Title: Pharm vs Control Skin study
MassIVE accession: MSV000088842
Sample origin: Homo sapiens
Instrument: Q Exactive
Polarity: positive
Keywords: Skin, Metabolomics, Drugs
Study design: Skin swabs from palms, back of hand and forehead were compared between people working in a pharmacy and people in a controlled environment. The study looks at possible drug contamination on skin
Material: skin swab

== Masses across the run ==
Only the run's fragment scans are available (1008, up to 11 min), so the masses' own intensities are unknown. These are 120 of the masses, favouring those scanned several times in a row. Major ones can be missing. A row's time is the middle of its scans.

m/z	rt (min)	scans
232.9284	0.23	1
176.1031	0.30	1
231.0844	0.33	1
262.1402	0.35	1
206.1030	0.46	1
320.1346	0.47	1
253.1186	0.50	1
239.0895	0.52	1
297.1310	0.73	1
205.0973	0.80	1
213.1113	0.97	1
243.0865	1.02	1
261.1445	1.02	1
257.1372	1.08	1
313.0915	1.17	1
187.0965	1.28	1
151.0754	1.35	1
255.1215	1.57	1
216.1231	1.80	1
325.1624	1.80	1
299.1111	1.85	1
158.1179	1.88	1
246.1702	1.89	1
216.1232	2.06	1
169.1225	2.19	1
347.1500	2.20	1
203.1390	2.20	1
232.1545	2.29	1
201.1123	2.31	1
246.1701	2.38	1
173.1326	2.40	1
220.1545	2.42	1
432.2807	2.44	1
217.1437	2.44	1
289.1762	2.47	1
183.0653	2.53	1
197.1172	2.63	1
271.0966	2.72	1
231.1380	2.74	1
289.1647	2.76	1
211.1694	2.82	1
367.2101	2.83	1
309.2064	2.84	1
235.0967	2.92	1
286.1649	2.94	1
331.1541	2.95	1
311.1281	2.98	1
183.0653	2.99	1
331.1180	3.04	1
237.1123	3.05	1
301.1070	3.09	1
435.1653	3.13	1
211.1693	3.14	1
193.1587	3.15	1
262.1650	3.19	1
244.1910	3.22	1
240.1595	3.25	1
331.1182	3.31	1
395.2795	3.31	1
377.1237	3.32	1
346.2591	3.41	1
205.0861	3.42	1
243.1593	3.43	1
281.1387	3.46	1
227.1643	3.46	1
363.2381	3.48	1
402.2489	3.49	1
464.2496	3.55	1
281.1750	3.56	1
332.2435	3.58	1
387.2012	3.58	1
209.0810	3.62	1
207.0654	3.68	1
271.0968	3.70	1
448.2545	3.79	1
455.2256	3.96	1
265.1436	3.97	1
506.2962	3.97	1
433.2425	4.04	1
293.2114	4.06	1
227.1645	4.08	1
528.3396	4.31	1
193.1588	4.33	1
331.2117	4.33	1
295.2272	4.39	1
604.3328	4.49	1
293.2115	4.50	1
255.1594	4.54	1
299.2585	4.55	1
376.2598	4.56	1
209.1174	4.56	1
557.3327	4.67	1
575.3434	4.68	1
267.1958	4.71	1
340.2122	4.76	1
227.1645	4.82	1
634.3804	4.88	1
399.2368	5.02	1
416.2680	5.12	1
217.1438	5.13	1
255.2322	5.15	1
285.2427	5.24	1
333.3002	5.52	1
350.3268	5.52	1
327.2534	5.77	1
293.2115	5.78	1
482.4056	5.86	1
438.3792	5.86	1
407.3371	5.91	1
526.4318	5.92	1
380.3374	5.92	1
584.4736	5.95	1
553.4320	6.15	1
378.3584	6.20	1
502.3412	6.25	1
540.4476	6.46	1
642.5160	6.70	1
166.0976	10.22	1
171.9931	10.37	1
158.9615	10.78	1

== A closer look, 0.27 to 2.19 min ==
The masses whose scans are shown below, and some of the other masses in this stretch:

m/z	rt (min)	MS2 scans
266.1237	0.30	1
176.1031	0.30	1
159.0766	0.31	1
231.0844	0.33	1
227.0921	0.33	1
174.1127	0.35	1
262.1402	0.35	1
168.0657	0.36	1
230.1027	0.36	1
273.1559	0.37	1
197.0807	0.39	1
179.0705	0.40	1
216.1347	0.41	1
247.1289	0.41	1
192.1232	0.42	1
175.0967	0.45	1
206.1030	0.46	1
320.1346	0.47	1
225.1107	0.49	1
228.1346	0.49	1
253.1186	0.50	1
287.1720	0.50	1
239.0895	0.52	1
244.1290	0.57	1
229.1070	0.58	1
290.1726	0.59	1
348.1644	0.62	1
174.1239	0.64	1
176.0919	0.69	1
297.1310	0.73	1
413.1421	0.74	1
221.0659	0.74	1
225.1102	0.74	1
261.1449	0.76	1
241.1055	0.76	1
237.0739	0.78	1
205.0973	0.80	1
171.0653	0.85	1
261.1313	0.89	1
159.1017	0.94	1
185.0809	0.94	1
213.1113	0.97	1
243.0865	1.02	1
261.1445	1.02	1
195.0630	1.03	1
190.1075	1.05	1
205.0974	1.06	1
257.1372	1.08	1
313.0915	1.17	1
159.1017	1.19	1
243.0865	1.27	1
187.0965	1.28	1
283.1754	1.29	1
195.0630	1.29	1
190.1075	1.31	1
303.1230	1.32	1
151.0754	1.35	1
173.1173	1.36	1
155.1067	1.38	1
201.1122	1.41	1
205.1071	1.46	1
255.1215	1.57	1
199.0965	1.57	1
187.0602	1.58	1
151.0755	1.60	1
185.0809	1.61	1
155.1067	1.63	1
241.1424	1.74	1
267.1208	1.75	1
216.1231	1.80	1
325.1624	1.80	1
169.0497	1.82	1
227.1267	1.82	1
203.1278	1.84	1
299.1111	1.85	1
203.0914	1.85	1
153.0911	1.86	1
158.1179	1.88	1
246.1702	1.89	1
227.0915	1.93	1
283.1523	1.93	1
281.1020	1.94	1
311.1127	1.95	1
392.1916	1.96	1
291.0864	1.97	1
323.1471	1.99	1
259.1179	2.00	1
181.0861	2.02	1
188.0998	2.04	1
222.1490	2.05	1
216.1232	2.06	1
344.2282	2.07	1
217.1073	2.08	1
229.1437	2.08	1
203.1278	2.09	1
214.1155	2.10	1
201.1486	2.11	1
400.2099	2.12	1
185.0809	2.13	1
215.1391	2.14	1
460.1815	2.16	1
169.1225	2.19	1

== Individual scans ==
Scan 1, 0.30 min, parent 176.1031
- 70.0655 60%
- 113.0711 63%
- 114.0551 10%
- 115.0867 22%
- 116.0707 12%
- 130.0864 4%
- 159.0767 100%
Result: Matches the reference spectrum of Citrulline. Formula C6H13N3O3, ion [M+H]+, structure OC(=O)C(N)CCCNC(N)=O. (Carboxylic acids and derivatives).
Annotated peaks: 70.0655 = C4H8N+ | 113.0711 = C5H9N2O+ (CH5NO2 lost) | 114.0551 = C5H8NO2+ (CH6N2O lost) | 115.0867 = C5H11N2O+ (CH3NO2 lost) | 116.0707 = C5H10NO2+ (piece *CCCC(N)C(=O)O) | 159.0767 = C6H11N2O3+ (NH3 lost)

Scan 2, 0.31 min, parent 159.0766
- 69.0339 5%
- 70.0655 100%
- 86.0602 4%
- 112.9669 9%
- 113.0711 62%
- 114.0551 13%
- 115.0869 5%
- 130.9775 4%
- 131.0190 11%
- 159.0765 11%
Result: Appears at about the same time as scan 1, and the two masses fit one molecule, C6H13N3O3, as [M+H]+ there and [M+H-NH3]+ here. The ion is then C6H11N2O3+.
Annotated peaks: 69.0339 = C4H5O+ (C2H6N2O2 lost) | 70.0655 = C4H8N+ (C2H3NO3 lost) | 86.0602 = C4H8NO+ (C2H3NO2 lost) | 113.0711 = C5H9N2O+ (CH2O2 lost) | 114.0551 = C5H8NO2+ (CH3NO lost) | 115.0869 = C5H11N2O+ (CO2 lost) | 159.0765 = precursor

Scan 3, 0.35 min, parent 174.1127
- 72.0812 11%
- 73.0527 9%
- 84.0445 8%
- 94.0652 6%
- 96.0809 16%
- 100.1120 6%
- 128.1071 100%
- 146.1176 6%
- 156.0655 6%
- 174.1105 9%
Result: Likely formula C8H15NO3 ([M+H]+, ion C8H16NO3+). (p = 0.72). Likely class: Carboxylic acids and derivatives.
Annotated peaks: 72.0812 = C4H10N+ | 84.0445 = C4H6NO+ (C4H10O2 lost) | 94.0652 = C6H8N+ | 96.0809 = C6H10N+ (C2H6O3 lost) | 100.1120 = C6H14N+ (C2H2O3 lost) | 128.1071 = C7H14NO+ (CH2O2 lost) | 146.1176 = C7H16NO2+ (CO lost)
Candidates for C8H15NO3 [M+H]+, with the chance of each: 3-methyl-2-(2-oxopropylamino)butanoic acid, CC(=O)CNC(C(=O)O)C(C)C, p=14% | N-acetyl-l-leucine, CC(=O)NC(CC(C)C)C(=O)O, p=5% | none of these, p=81%

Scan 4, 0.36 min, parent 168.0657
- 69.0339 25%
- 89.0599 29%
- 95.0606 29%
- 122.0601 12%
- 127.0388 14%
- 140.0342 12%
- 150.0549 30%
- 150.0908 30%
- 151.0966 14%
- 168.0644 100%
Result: Ion formula C8H10NO3+; adduct and structure open. (p = 1.00).
Annotated peaks: 69.0339 = C4H5O+ (C4H5NO2 lost) | 122.0601 = C7H8NO+ (CH2O2 lost) | 127.0388 = C6H7O3+ (C2H3N lost) | 140.0342 = C6H6NO3+ (C2H4 lost) | 150.0549 = C8H8NO2+ (H2O lost) | 168.0644 = precursor

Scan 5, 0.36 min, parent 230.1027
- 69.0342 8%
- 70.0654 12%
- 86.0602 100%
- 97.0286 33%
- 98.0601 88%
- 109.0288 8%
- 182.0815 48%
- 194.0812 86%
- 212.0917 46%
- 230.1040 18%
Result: Ion formula C10H16NO5+; adduct and structure open. (p = 1.00).
Annotated peaks: 69.0342 = C4H5O+ | 70.0654 = C4H8N+ | 86.0602 = C4H8NO+ | 97.0286 = C5H5O2+ | 98.0601 = C5H8NO+ | 109.0288 = C6H5O2+ | 182.0815 = C9H12NO3+ (CH4O2 lost) | 194.0812 = C10H12NO3+ (2 H2O lost) | 212.0917 = C10H14NO4+ (H2O lost) | 230.1040 = precursor

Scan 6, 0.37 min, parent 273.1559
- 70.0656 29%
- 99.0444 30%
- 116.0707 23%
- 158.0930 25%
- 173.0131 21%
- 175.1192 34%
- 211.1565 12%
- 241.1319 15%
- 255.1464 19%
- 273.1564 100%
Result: Likely formula C11H20N4O4 ([M+H]+, ion C11H21N4O4+). (p = 0.94). Likely class: Carboxylic acids and derivatives.
Annotated peaks: 70.0656 = C4H8N+ | 99.0444 = C5H7O2+ | 116.0707 = C5H10NO2+ | 158.0930 = C6H12N3O2+ | 175.1192 = C6H15N4O2+ (C5H6O2 lost) | 211.1565 = C10H19N4O+ (CH2O3 lost) | 255.1464 = C11H19N4O3+ (H2O lost) | 273.1564 = precursor
Candidates for C11H20N4O4 [M+H]+, with the chance of each: CC(=O)CCC(=O)NC(CCCNC(=N)N)C(=O)O (in silico), p=12% | none of these, p=88%

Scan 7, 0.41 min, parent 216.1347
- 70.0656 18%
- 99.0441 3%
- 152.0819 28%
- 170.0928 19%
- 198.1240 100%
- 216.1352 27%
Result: Best ion formula, uncertain: C9H18N3O3+. This ion alone may not settle the call. (p = 0.55).
Annotated peaks: 70.0656 = C4H8N+ | 152.0819 = C7H10N3O+ | 170.0928 = C7H12N3O2+ (C2H6O lost) | 198.1240 = C9H16N3O2+ (H2O lost) | 216.1352 = precursor

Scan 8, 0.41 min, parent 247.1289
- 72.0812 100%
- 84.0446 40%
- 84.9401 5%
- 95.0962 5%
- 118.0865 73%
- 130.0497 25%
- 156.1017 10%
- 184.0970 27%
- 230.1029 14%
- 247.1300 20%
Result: [M+H]+ of C10H18N2O5, probably gamma-glutamylvaline, CC(C)C(NC(=O)CCC(N)C(=O)O)C(=O)O. (p = 0.70). Likely class: Carboxylic acids and derivatives.
Annotated peaks: 72.0812 = C4H10N+ valine immonium | 84.0446 = C4H6NO+ | 118.0865 = C5H12NO2+ (piece *NC(C(=O)O)C(C)C) | 130.0497 = C5H8NO3+ (piece *C(=O)CCC(N)C(=O)O) | 156.1017 = C8H14NO2+ (C2H5NO3 lost) | 184.0970 = C9H14NO3+ (CH5NO2 lost) | 230.1029 = C10H16NO5+ (NH3 lost) | 247.1300 = precursor
Candidates for C10H18N2O5 [M+H]+, with the chance of each: gamma-glutamylvaline, CC(C)C(NC(=O)CCC(N)C(=O)O)C(=O)O, p=70% | 2-amino-5-[[(1S)-1-carboxybutyl]amino]-5-oxopentanoic acid, CCCC(NC(=O)CCC(N)C(=O)O)C(=O)O, p=4% | none of these, p=26%

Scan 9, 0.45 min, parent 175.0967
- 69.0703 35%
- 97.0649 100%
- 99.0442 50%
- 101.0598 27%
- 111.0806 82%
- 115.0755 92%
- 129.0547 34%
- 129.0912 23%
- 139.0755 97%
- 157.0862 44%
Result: Ion formula C8H15O4+; adduct and structure open. (p = 1.00).
Annotated peaks: 69.0703 = C5H9+ | 97.0649 = C6H9O+ (C2H6O3 lost) | 99.0442 = C5H7O2+ (C3H8O2 lost) | 101.0598 = C5H9O2+ (C3H6O2 lost) | 111.0806 = C7H11O+ (CH2O2 + H2O lost) | 115.0755 = C6H11O2+ (C2H4O2 lost) | 129.0547 = C6H9O3+ (C2H6O lost) | 129.0912 = C7H13O2+ (CH2O2 lost) | 139.0755 = C8H11O2+ (2 H2O lost) | 157.0862 = C8H13O3+ (H2O lost)

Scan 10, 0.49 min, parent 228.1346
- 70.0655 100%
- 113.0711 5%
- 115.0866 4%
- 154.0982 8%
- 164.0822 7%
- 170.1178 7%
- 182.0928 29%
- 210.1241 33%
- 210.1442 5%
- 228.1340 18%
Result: Likely formula C10H17N3O3 ([M+H]+, ion C10H18N3O3+). (p = 0.75).
Annotated peaks: 70.0655 = C4H8N+ | 113.0711 = C5H9N2O+ | 115.0866 = C5H11N2O+ | 154.0982 = C7H12N3O+ (C3H6O2 lost) | 164.0822 = C8H10N3O+ | 170.1178 = C9H16NO2+ (CH2N2O lost) | 182.0928 = C8H12N3O2+ (C2H6O lost) | 210.1241 = C10H16N3O2+ (H2O lost) | 228.1340 = precursor

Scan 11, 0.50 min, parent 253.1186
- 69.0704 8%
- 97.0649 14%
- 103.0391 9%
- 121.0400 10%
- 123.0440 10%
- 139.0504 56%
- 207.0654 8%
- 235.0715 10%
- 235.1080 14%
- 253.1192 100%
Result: Likely formula C12H16N2O4 ([M+H]+, ion C12H17N2O4+). (p = 0.89).
Annotated peaks: 69.0704 = C5H9+ | 97.0649 = C6H9O+ | 103.0391 = C4H7O3+ | 121.0400 = C6H5N2O+ | 123.0440 = C7H7O2+ | 139.0504 = C6H7N2O2+ | 207.0654 = C11H11O4+ (CH6N2 lost) | 235.1080 = C12H15N2O3+ (H2O lost) | 253.1192 = precursor

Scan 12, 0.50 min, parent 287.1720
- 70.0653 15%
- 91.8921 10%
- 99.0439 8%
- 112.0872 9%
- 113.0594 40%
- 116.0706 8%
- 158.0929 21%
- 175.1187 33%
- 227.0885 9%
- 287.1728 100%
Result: Likely formula C12H22N4O4 ([M+H]+, ion C12H23N4O4+). (p = 0.95). Likely class: Carboxylic acids and derivatives.
Annotated peaks: 70.0653 = C4H8N+ | 99.0439 = C5H7O2+ | 112.0872 = C5H10N3+ | 113.0594 = C6H9O2+ | 116.0706 = C5H10NO2+ | 158.0929 = C6H12N3O2+ | 175.1187 = C6H15N4O2+ | 287.1728 = precursor
Candidates for C12H22N4O4 [M+H]+, with the chance of each: CC(=O)CCCC(=O)NC(CCCNC(=N)N)C(=O)O (in silico), p=12% | CC(=CC(=O)NC(CCCNC(=N)N)C(=O)O)CCO (in silico), p=5% | none of these, p=83%

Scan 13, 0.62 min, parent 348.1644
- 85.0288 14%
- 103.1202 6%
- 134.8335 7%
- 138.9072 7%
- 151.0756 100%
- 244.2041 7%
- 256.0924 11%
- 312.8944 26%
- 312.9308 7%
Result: Low-mass fragments fit 151.0756 C9H11O2+, 85.0288 C4H5O2+.

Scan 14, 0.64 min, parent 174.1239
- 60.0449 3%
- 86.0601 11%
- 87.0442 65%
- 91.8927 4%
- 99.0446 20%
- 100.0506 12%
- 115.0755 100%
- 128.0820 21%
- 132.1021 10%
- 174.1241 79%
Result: Likely formula C7H15N3O2 ([M+H]+, ion C7H16N3O2+). (p = 0.97). Likely class: Carboxylic acids and derivatives.
Annotated peaks: 86.0601 = C4H8NO+ (C3H8N2O lost) | 87.0442 = C4H7O2+ (C3H9N3 lost) | 99.0446 = C5H7O2+ (C2H9N3 lost) | 100.0506 = C3H6N3O+ (C4H10O lost) | 115.0755 = C6H11O2+ (CH5N3 lost) | 128.0820 = C5H10N3O+ (C2H6O lost) | 132.1021 = C6H14NO2+ (CH2N2 lost) | 174.1241 = precursor
Candidates for C7H15N3O2 [M+H]+, with the chance of each: ethyl 4-(diaminomethylideneamino)butanoate, CCOC(=O)CCCNC(=N)N (in silico), p=17% | none of these, p=83%

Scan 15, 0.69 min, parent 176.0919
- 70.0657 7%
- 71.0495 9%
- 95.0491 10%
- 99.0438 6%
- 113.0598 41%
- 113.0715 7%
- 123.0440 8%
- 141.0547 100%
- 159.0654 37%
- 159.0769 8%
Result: Likely formula C7H10O4 ([M+NH4]+, ion C7H14NO4+). (p = 0.94).
Annotated peaks: 71.0495 = C4H7O+ | 95.0491 = C6H7O+ | 99.0438 = C5H7O2+ (C2H7NO2 lost) | 113.0598 = C6H9O2+ (CH5NO2 lost) | 123.0440 = C7H7O2+ (2 H2O + NH3 lost) | 141.0547 = C7H9O3+ (H2O + NH3 lost) | 159.0654 = C7H11O4+ (NH3 lost)

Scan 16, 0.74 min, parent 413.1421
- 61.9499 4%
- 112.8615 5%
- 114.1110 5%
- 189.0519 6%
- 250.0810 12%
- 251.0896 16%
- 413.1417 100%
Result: [M+Na]+ of C17H26O10; a weak lead is COc1cc(CC(O)CO)cc(OC)c1OC1OC(CO)C(O)C(O)C1O or something close to it. (p = 0.59).
Annotated peaks: 189.0519 = C9H10NaO3+ | 250.0810 = C11H15NaO5+• | 251.0896 = C11H16NaO5+ | 413.1417 = precursor

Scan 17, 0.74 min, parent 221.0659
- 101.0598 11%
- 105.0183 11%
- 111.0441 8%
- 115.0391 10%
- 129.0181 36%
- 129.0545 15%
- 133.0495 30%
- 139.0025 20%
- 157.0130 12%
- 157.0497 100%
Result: Likely formula C8H12O7 ([M+H]+, ion C8H13O7+). (p = 0.99). Likely class: Carboxylic acids and derivatives.
Annotated peaks: 101.0598 = C5H9O2+ | 105.0183 = C3H5O4+ | 111.0441 = C6H7O2+ | 115.0391 = C5H7O3+ | 129.0181 = C5H5O4+ (C3H8O3 lost) | 129.0545 = C6H9O3+ (C2H4O4 lost) | 133.0495 = C5H9O4+ (C3H4O3 lost) | 157.0130 = C6H5O5+ | 157.0497 = C7H9O4+ (CH2O2 + H2O lost)
Candidates for C8H12O7 [M+H]+, with the chance of each: 2-(2-ethoxy-2-oxoethyl)-2-hydroxybutanedioic acid, CCOC(=O)CC(O)(CC(=O)O)C(=O)O, p=7% | 2-ethoxypropane-1,2,3-tricarboxylic acid, CCOC(CC(=O)O)(CC(=O)O)C(=O)O, p=3% | 3-ethoxycarbonyl-3-hydroxypentanedioic acid, CCOC(=O)C(O)(CC(=O)O)CC(=O)O, p=3% | none of these, p=87%

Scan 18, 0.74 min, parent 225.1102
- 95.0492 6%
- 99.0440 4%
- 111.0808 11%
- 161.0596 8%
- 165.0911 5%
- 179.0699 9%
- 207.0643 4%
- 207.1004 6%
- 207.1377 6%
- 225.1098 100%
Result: Best ion formula, uncertain: C10H18NaO4+. The call may need more than this one scan. (p = 0.74).
Annotated peaks: 95.0492 = C6H7O+ | 99.0440 = C5H7O2+ | 111.0808 = C7H11O+ | 165.0911 = C10H13O2+ | 207.1004 = C10H16NaO3+ (H2O lost) | 225.1098 = precursor

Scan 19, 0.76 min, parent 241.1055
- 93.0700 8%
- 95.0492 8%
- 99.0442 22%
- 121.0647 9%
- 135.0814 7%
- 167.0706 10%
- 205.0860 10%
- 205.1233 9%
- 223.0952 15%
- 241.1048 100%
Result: Precursor loses H2O to 223.0952. Low-mass fragments fit 167.0706 C9H11O3+, 121.0647 C8H9O+, 99.0442 C5H7O2+, 95.0492 C6H7O+, 93.0700 C7H9+.

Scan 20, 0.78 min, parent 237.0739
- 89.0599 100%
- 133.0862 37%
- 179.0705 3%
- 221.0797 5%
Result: Candidate ion formulas, none certain: C10H14NaO5+ 0.09. Low-mass fragments fit 133.0862 C6H13O3+, 89.0599 C4H9O2+. Possible markers: 133.0862 (polyethylene glycol unit), 89.0599 (polyethylene glycol unit).

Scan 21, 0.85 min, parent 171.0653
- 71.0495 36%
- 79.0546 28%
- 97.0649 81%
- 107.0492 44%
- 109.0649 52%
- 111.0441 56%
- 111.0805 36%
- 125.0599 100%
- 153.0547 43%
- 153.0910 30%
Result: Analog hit: Hydroxyphenyllactic acid | O=C(O)C(O)Cc1ccc(O)cc1 | [M+H]+ | delta -12.0000 | -C. 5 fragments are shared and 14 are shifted. That gives C8H10O4 ([M+H]+). The formula is firmer than the structure.
Annotated peaks: 71.0495 = C4H7O+ | 79.0546 = C6H7+ (C2H4O4 lost) | 97.0649 = C6H9O+ (C2H2O3 lost) | 107.0492 = C7H7O+ (CH2O2 + H2O lost) | 109.0649 = C7H9O+ (CH2O3 lost) | 111.0441 = C6H7O2+ (C2H4O2 lost) | 125.0599 = C7H9O2+ (CH2O2 lost) | 153.0547 = C8H9O3+ (H2O lost)

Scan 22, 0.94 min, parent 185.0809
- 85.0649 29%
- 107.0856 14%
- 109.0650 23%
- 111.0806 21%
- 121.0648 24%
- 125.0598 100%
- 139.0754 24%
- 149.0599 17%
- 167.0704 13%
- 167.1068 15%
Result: Likely formula C9H12O4 ([M+H]+, ion C9H13O4+). (p = 0.87).
Annotated peaks: 85.0649 = C5H9O+ | 107.0856 = C8H11+ (CH2O4 lost) | 109.0650 = C7H9O+ (C2H4O3 lost) | 111.0806 = C7H11O+ (C2H2O3 lost) | 121.0648 = C8H9O+ (CH2O2 + H2O lost) | 125.0598 = C7H9O2+ (C2H4O2 lost) | 139.0754 = C8H11O2+ (CH2O2 lost) | 149.0599 = C9H9O2+ (2 H2O lost) | 167.0704 = C9H11O3+ (H2O lost)

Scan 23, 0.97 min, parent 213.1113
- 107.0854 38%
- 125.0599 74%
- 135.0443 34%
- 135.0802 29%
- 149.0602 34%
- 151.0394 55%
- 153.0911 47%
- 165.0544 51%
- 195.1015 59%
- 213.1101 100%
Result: Precursor loses H2O to 195.1015, C2H4O2 to 153.0911. Low-mass fragments fit 135.0802 C9H11O+, 125.0599 C7H9O2+, 107.0854 C8H11+.

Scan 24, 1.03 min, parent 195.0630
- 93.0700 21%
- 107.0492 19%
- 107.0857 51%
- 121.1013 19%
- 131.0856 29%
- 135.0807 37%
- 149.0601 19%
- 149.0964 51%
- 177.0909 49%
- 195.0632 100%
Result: Best ion formula, uncertain: C8H12NaO4+.

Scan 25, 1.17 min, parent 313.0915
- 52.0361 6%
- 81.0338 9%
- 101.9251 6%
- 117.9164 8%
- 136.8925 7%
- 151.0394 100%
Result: Best ion formula, uncertain: C14H17O8+. (p = 0.51).
Annotated peaks: 81.0338 = C5H5O+ | 151.0394 = C8H7O3+

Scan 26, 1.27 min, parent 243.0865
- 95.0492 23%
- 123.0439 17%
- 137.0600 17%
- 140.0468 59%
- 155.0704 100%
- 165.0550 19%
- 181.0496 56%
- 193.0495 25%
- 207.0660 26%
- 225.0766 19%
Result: Tentatively 2,3-dihydroxy-1-(4-hydroxy-3,5-dimethoxyphenyl)propan-1-one, COc1cc(C(=O)C(O)CO)cc(OC)c1O (C11H14O6, [M+H]+). (p = 0.59).
Annotated peaks: 95.0492 = C6H7O+ | 123.0439 = C7H7O2+ | 137.0600 = C8H9O2+ | 140.0468 = C7H8O3+• | 155.0704 = C8H11O3+ (C3H4O3 lost) | 165.0550 = C9H9O3+ (C2H6O3 lost) | 181.0496 = C9H9O4+ (C2H6O2 lost) | 193.0495 = C10H9O4+ | 207.0660 = C11H11O4+ (2 H2O lost) | 225.0766 = C11H13O5+ (H2O lost)
Candidates for C11H14O6 [M+H]+, with the chance of each: 2,3-dihydroxy-1-(4-hydroxy-3,5-dimethoxyphenyl)propan-1-one, COc1cc(C(=O)C(O)CO)cc(OC)c1O, p=59% | methyl 2-hydroxy-2-(4-hydroxy-3,5-dimethoxyphenyl)acetate, COC(=O)C(O)c1cc(OC)c(O)c(OC)c1, p=3% | none of these, p=38%

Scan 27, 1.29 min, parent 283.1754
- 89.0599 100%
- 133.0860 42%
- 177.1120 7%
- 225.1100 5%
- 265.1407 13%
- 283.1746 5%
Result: [M+H]+ of C12H26O7, probably Hexaethylene glycol, OCCOCCOCCOCCOCCOCCO. (p = 0.81). Likely class: Organooxygen compounds.
Annotated peaks: 89.0599 = C4H9O2+ (piece *CCOCCO) | 133.0860 = C6H13O3+ (piece *CCOCCOCCO) | 177.1120 = C8H17O4+ (piece *CCOCCOCCOCCO) | 283.1746 = precursor
Candidates for C12H26O7 [M+H]+, with the chance of each: Hexaethylene glycol, OCCOCCOCCOCCOCCOCCO, p=81% | none of these, p=19%

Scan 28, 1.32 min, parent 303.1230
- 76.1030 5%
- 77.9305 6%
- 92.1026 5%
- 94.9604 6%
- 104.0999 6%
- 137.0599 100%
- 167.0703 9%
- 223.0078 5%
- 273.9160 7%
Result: Ion formula C17H19O5+; adduct and structure open. (p = 0.92).
Annotated peaks: 137.0599 = C8H9O2+ | 167.0703 = C9H11O3+

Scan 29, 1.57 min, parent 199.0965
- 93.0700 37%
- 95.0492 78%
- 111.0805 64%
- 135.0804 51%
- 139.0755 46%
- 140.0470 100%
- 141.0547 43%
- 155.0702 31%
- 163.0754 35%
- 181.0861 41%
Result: Likely formula C10H14O4 ([M+H]+, ion C10H15O4+). A better scan would help confirm this. (p = 0.78).
Annotated peaks: 93.0700 = C7H9+ | 95.0492 = C6H7O+ | 111.0805 = C7H11O+ (C3H4O3 lost) | 135.0804 = C9H11O+ (CH2O2 + H2O lost) | 139.0755 = C8H11O2+ (C2H4O2 lost) | 140.0470 = C7H8O3+• | 141.0547 = C7H9O3+ (C3H6O lost) | 155.0702 = C8H11O3+ (C2H4O lost) | 163.0754 = C10H11O2+ (2 H2O lost) | 181.0861 = C10H13O3+ (H2O lost)

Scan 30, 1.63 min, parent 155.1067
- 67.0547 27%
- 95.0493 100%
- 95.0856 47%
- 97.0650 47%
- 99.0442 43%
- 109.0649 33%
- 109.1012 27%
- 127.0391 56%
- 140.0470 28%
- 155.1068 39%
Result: Likely formula C9H14O2 ([M+H]+, ion C9H15O2+). (p = 0.83).
Annotated peaks: 67.0547 = C5H7+ (C4H8O2 lost) | 95.0493 = C6H7O+ (C3H8O lost) | 95.0856 = C7H11+ (C2H4O2 lost) | 97.0650 = C6H9O+ (C3H6O lost) | 99.0442 = C5H7O2+ (C4H8 lost) | 109.0649 = C7H9O+ (C2H6O lost) | 109.1012 = C8H13+ (CH2O2 lost) | 155.1068 = precursor

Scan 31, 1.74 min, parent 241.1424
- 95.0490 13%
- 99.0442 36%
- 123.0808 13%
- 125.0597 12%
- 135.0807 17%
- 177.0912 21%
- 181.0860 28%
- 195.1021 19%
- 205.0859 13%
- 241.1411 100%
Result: Low-mass fragments fit 135.0807 C9H11O+, 125.0597 C7H9O2+, 99.0442 C5H7O2+, 95.0490 C6H7O+.

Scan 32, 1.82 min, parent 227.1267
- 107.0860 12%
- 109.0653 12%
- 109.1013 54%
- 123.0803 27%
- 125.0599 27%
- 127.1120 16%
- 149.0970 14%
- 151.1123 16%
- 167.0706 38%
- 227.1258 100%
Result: Low-mass fragments fit 167.0706 C9H11O3+, 151.1123 C10H15O+, 127.1120 C8H15O+, 125.0599 C7H9O2+, 109.1013 C8H13+, 109.0653 C7H9O+, 107.0860 C8H11+.

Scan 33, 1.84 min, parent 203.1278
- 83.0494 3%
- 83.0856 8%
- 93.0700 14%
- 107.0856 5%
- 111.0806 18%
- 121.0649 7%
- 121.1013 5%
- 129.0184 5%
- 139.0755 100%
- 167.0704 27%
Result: [M+H]+ of C10H18O4; a weak lead is Sebacic acid, O=C(O)CCCCCCCCC(=O)O or something close to it. (p = 0.53).
Annotated peaks: 83.0856 = C6H11+ | 93.0700 = C7H9+ | 107.0856 = C8H11+ | 111.0806 = C7H11O+ (C3H8O3 lost) | 121.0649 = C8H9O+ | 121.1013 = C9H13+ | 139.0755 = C8H11O2+
Candidates for C10H18O4 [M+H]+, with the chance of each: Sebacic acid, O=C(O)CCCCCCCCC(=O)O, p=44% | none of these, p=56%

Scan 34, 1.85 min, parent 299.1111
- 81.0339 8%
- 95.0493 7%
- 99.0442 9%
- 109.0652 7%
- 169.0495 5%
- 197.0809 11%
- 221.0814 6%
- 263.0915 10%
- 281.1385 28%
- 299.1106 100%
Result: Low-mass fragments fit 109.0652 C7H9O+, 99.0442 C5H7O2+, 95.0493 C6H7O+, 81.0339 C5H5O+.

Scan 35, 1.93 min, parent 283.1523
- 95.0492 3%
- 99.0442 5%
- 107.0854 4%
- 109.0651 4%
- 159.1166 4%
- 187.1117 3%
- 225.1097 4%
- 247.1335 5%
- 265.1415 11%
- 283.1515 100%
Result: Precursor loses H2O to 265.1415. Low-mass fragments fit 159.1166 C12H15+, 109.0651 C7H9O+, 107.0854 C8H11+, 99.0442 C5H7O2+, 95.0492 C6H7O+.

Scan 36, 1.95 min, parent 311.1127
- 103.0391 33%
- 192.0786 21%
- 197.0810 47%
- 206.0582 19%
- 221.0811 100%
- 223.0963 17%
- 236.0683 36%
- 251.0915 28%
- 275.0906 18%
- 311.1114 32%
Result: Ion formula C15H19O7+; adduct and structure open. (p = 0.99).
Annotated peaks: 103.0391 = C4H7O3+ | 192.0786 = C11H12O3+• | 197.0810 = C10H13O4+ | 206.0582 = C11H10O4+• | 221.0811 = C12H13O4+ (C3H6O3 lost) | 223.0963 = C12H15O4+ (C3H4O3 lost) | 236.0683 = C12H12O5+• | 251.0915 = C13H15O5+ (C2H4O2 lost) | 311.1114 = precursor

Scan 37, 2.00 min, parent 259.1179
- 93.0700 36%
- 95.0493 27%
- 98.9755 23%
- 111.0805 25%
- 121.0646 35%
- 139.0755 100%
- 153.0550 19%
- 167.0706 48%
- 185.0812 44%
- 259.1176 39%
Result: Likely formula C12H18O6 ([M+H]+, ion C12H19O6+). (p = 0.81).
Annotated peaks: 93.0700 = C7H9+ | 95.0493 = C6H7O+ | 111.0805 = C7H11O+ | 121.0646 = C8H9O+ | 139.0755 = C8H11O2+ | 153.0550 = C8H9O3+ | 167.0706 = C9H11O3+ (C3H8O3 lost) | 185.0812 = C9H13O4+ (C3H6O2 lost) | 259.1176 = precursor

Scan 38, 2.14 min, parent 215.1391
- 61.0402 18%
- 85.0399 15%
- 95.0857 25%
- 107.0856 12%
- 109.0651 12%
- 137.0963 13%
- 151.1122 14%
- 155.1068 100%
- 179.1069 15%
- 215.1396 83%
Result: Likely formula C10H18N2O3 ([M+H]+, ion C10H19N2O3+). (p = 0.92).
Annotated peaks: 85.0399 = C3H5N2O+ | 95.0857 = C7H11+ | 107.0856 = C8H11+ | 109.0651 = C7H9O+ | 137.0963 = C9H13O+ (CH6N2O2 lost) | 155.1068 = C9H15O2+ (CH4N2O lost) | 215.1396 = precursor
Candidates for C10H18N2O3 [M+H]+, with the chance of each: Dethiobiotin, CC1NC(=O)NC1CCCCCC(=O)O, p=33% | none of these, p=67%

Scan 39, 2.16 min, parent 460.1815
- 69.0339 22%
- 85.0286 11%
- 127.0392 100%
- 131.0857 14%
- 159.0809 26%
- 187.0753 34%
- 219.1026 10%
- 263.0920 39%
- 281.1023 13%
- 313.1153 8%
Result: Likely formula C20H26O11 ([M+NH4]+, ion C20H30NO11+). (p = 0.97).
Annotated peaks: 69.0339 = C4H5O+ | 85.0286 = C4H5O2+ | 127.0392 = C6H7O3+ | 131.0857 = C10H11+ | 159.0809 = C11H11O+ | 187.0753 = C12H11O2+ | 219.1026 = C13H15O3+ | 263.0920 = C14H15O5+ | 281.1023 = C14H17O6+

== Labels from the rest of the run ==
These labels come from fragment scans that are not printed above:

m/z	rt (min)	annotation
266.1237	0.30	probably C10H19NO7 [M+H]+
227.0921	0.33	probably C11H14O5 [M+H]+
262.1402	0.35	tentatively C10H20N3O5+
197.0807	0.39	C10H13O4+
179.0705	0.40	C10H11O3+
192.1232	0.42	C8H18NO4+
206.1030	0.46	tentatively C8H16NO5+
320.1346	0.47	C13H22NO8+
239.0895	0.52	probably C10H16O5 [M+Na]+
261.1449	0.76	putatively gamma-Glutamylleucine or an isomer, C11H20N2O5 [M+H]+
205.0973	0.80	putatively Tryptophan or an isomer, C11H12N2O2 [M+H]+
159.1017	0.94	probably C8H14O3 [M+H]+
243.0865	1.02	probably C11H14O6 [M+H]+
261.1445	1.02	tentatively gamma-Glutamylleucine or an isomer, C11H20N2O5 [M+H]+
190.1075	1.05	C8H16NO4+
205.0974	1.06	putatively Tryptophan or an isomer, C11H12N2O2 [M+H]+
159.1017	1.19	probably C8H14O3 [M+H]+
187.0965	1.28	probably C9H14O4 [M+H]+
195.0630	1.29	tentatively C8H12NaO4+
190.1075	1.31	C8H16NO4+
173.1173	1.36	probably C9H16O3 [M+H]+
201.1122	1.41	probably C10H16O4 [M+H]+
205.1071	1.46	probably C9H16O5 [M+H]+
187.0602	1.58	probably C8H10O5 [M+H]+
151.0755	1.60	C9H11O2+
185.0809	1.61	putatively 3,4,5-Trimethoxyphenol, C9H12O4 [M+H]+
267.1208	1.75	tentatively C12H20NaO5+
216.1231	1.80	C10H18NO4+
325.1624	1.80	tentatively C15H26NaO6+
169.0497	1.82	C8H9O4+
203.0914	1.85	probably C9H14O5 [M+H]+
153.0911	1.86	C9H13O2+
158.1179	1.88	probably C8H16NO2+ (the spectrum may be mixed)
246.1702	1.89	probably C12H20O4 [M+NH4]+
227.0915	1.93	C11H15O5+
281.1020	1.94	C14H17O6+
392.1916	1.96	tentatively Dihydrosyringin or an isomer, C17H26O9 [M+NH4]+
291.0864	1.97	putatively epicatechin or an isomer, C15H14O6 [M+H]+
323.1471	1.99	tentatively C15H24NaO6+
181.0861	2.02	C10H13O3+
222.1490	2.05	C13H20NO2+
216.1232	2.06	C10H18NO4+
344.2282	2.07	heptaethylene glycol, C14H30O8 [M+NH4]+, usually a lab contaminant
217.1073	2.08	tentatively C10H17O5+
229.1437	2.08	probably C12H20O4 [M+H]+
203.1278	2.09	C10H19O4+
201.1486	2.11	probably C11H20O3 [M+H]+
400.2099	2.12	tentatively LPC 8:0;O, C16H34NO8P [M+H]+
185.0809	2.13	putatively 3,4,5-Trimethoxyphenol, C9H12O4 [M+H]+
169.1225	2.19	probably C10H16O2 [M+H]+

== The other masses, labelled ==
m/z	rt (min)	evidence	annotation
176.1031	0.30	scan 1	putatively Citrulline, C6H13N3O3 [M+H]+
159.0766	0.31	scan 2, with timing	probably [M+H-NH3]+ of the molecule that gives 176.1031 (putatively Citrulline)
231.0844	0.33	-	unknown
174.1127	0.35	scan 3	probably C8H15NO3 [M+H]+
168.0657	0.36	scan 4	C8H10NO3+
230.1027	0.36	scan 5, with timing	probably [M+H-NH3]+ of the molecule that gives 247.1289 (likely gamma-glutamylvaline)
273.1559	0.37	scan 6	probably C11H20N4O4 [M+H]+
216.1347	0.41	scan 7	tentatively C9H18N3O3+
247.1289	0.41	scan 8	likely gamma-glutamylvaline, C10H18N2O5 [M+H]+
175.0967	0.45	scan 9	C8H15O4+
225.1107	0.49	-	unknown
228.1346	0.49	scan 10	probably C10H17N3O3 [M+H]+
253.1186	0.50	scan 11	probably C12H16N2O4 [M+H]+
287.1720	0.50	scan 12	probably C12H22N4O4 [M+H]+
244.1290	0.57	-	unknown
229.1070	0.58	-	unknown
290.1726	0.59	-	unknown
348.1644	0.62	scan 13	unknown
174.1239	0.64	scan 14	probably C7H15N3O2 [M+H]+
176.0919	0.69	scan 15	probably C7H10O4 [M+NH4]+
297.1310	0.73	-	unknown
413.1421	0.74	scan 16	tentatively COc1cc(CC(O)CO)cc(OC)c1OC1OC(CO)C(O)C(O)C1O or an isomer, C17H26O10 [M+Na]+
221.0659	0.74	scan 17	probably C8H12O7 [M+H]+
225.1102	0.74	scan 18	tentatively C10H18NaO4+
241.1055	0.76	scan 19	unknown
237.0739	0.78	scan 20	unknown
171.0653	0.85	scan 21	probably C8H10O4 [M+H]+
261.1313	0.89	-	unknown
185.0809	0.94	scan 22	probably C9H12O4 [M+H]+
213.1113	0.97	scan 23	unknown
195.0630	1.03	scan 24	tentatively C8H12NaO4+
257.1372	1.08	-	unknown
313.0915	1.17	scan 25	tentatively C14H17O8+
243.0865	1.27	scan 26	tentatively 2,3-dihydroxy-1-(4-hydroxy-3,5-dimethoxyphenyl)propan-1-one, C11H14O6 [M+H]+
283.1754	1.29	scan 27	likely Hexaethylene glycol, C12H26O7 [M+H]+, usually a lab contaminant
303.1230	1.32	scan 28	C17H19O5+
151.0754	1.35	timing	probably [M+H-2H2O]+ of the molecule that gives 187.0965 (C9H14O4)
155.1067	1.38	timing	probably [M+H-H2O]+ of the molecule that gives 173.1173 (C9H16O3)
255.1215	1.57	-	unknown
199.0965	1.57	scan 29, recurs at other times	probably C10H14O4 [M+H]+ (perhaps background, or a peak's tail)
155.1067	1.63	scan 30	probably C9H14O2 [M+H]+
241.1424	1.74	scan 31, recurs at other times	unknown (perhaps background, or a peak's tail)
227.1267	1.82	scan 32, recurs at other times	unknown (perhaps background, or a peak's tail)
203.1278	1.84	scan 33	tentatively Sebacic acid or an isomer, C10H18O4 [M+H]+
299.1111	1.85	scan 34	unknown
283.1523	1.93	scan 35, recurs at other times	unknown (perhaps background, or a peak's tail)
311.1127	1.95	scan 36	C15H19O7+
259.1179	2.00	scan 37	probably C12H18O6 [M+H]+
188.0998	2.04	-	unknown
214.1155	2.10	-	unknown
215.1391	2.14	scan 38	probably C10H18N2O3 [M+H]+
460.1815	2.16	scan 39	probably C20H26O11 [M+NH4]+

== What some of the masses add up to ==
- At 0.30 min, 2 masses probably come from one molecule, putatively Citrulline (C6H13N3O3): 176.1031 [M+H]+ and 159.0766 [M+H-NH3]+.
- At 0.41 min, 2 masses probably come from one molecule, likely gamma-glutamylvaline (C10H18N2O5): 247.1289 [M+H]+ and 230.1027 [M+H-NH3]+.
- At 1.28 min, 2 masses probably come from one molecule, C9H14O4: 187.0965 [M+H]+ and 151.0754 [M+H-2H2O]+.
- At 1.36 min, 2 masses probably come from one molecule, C9H16O3: 173.1173 [M+H]+ and 155.1067 [M+H-H2O]+.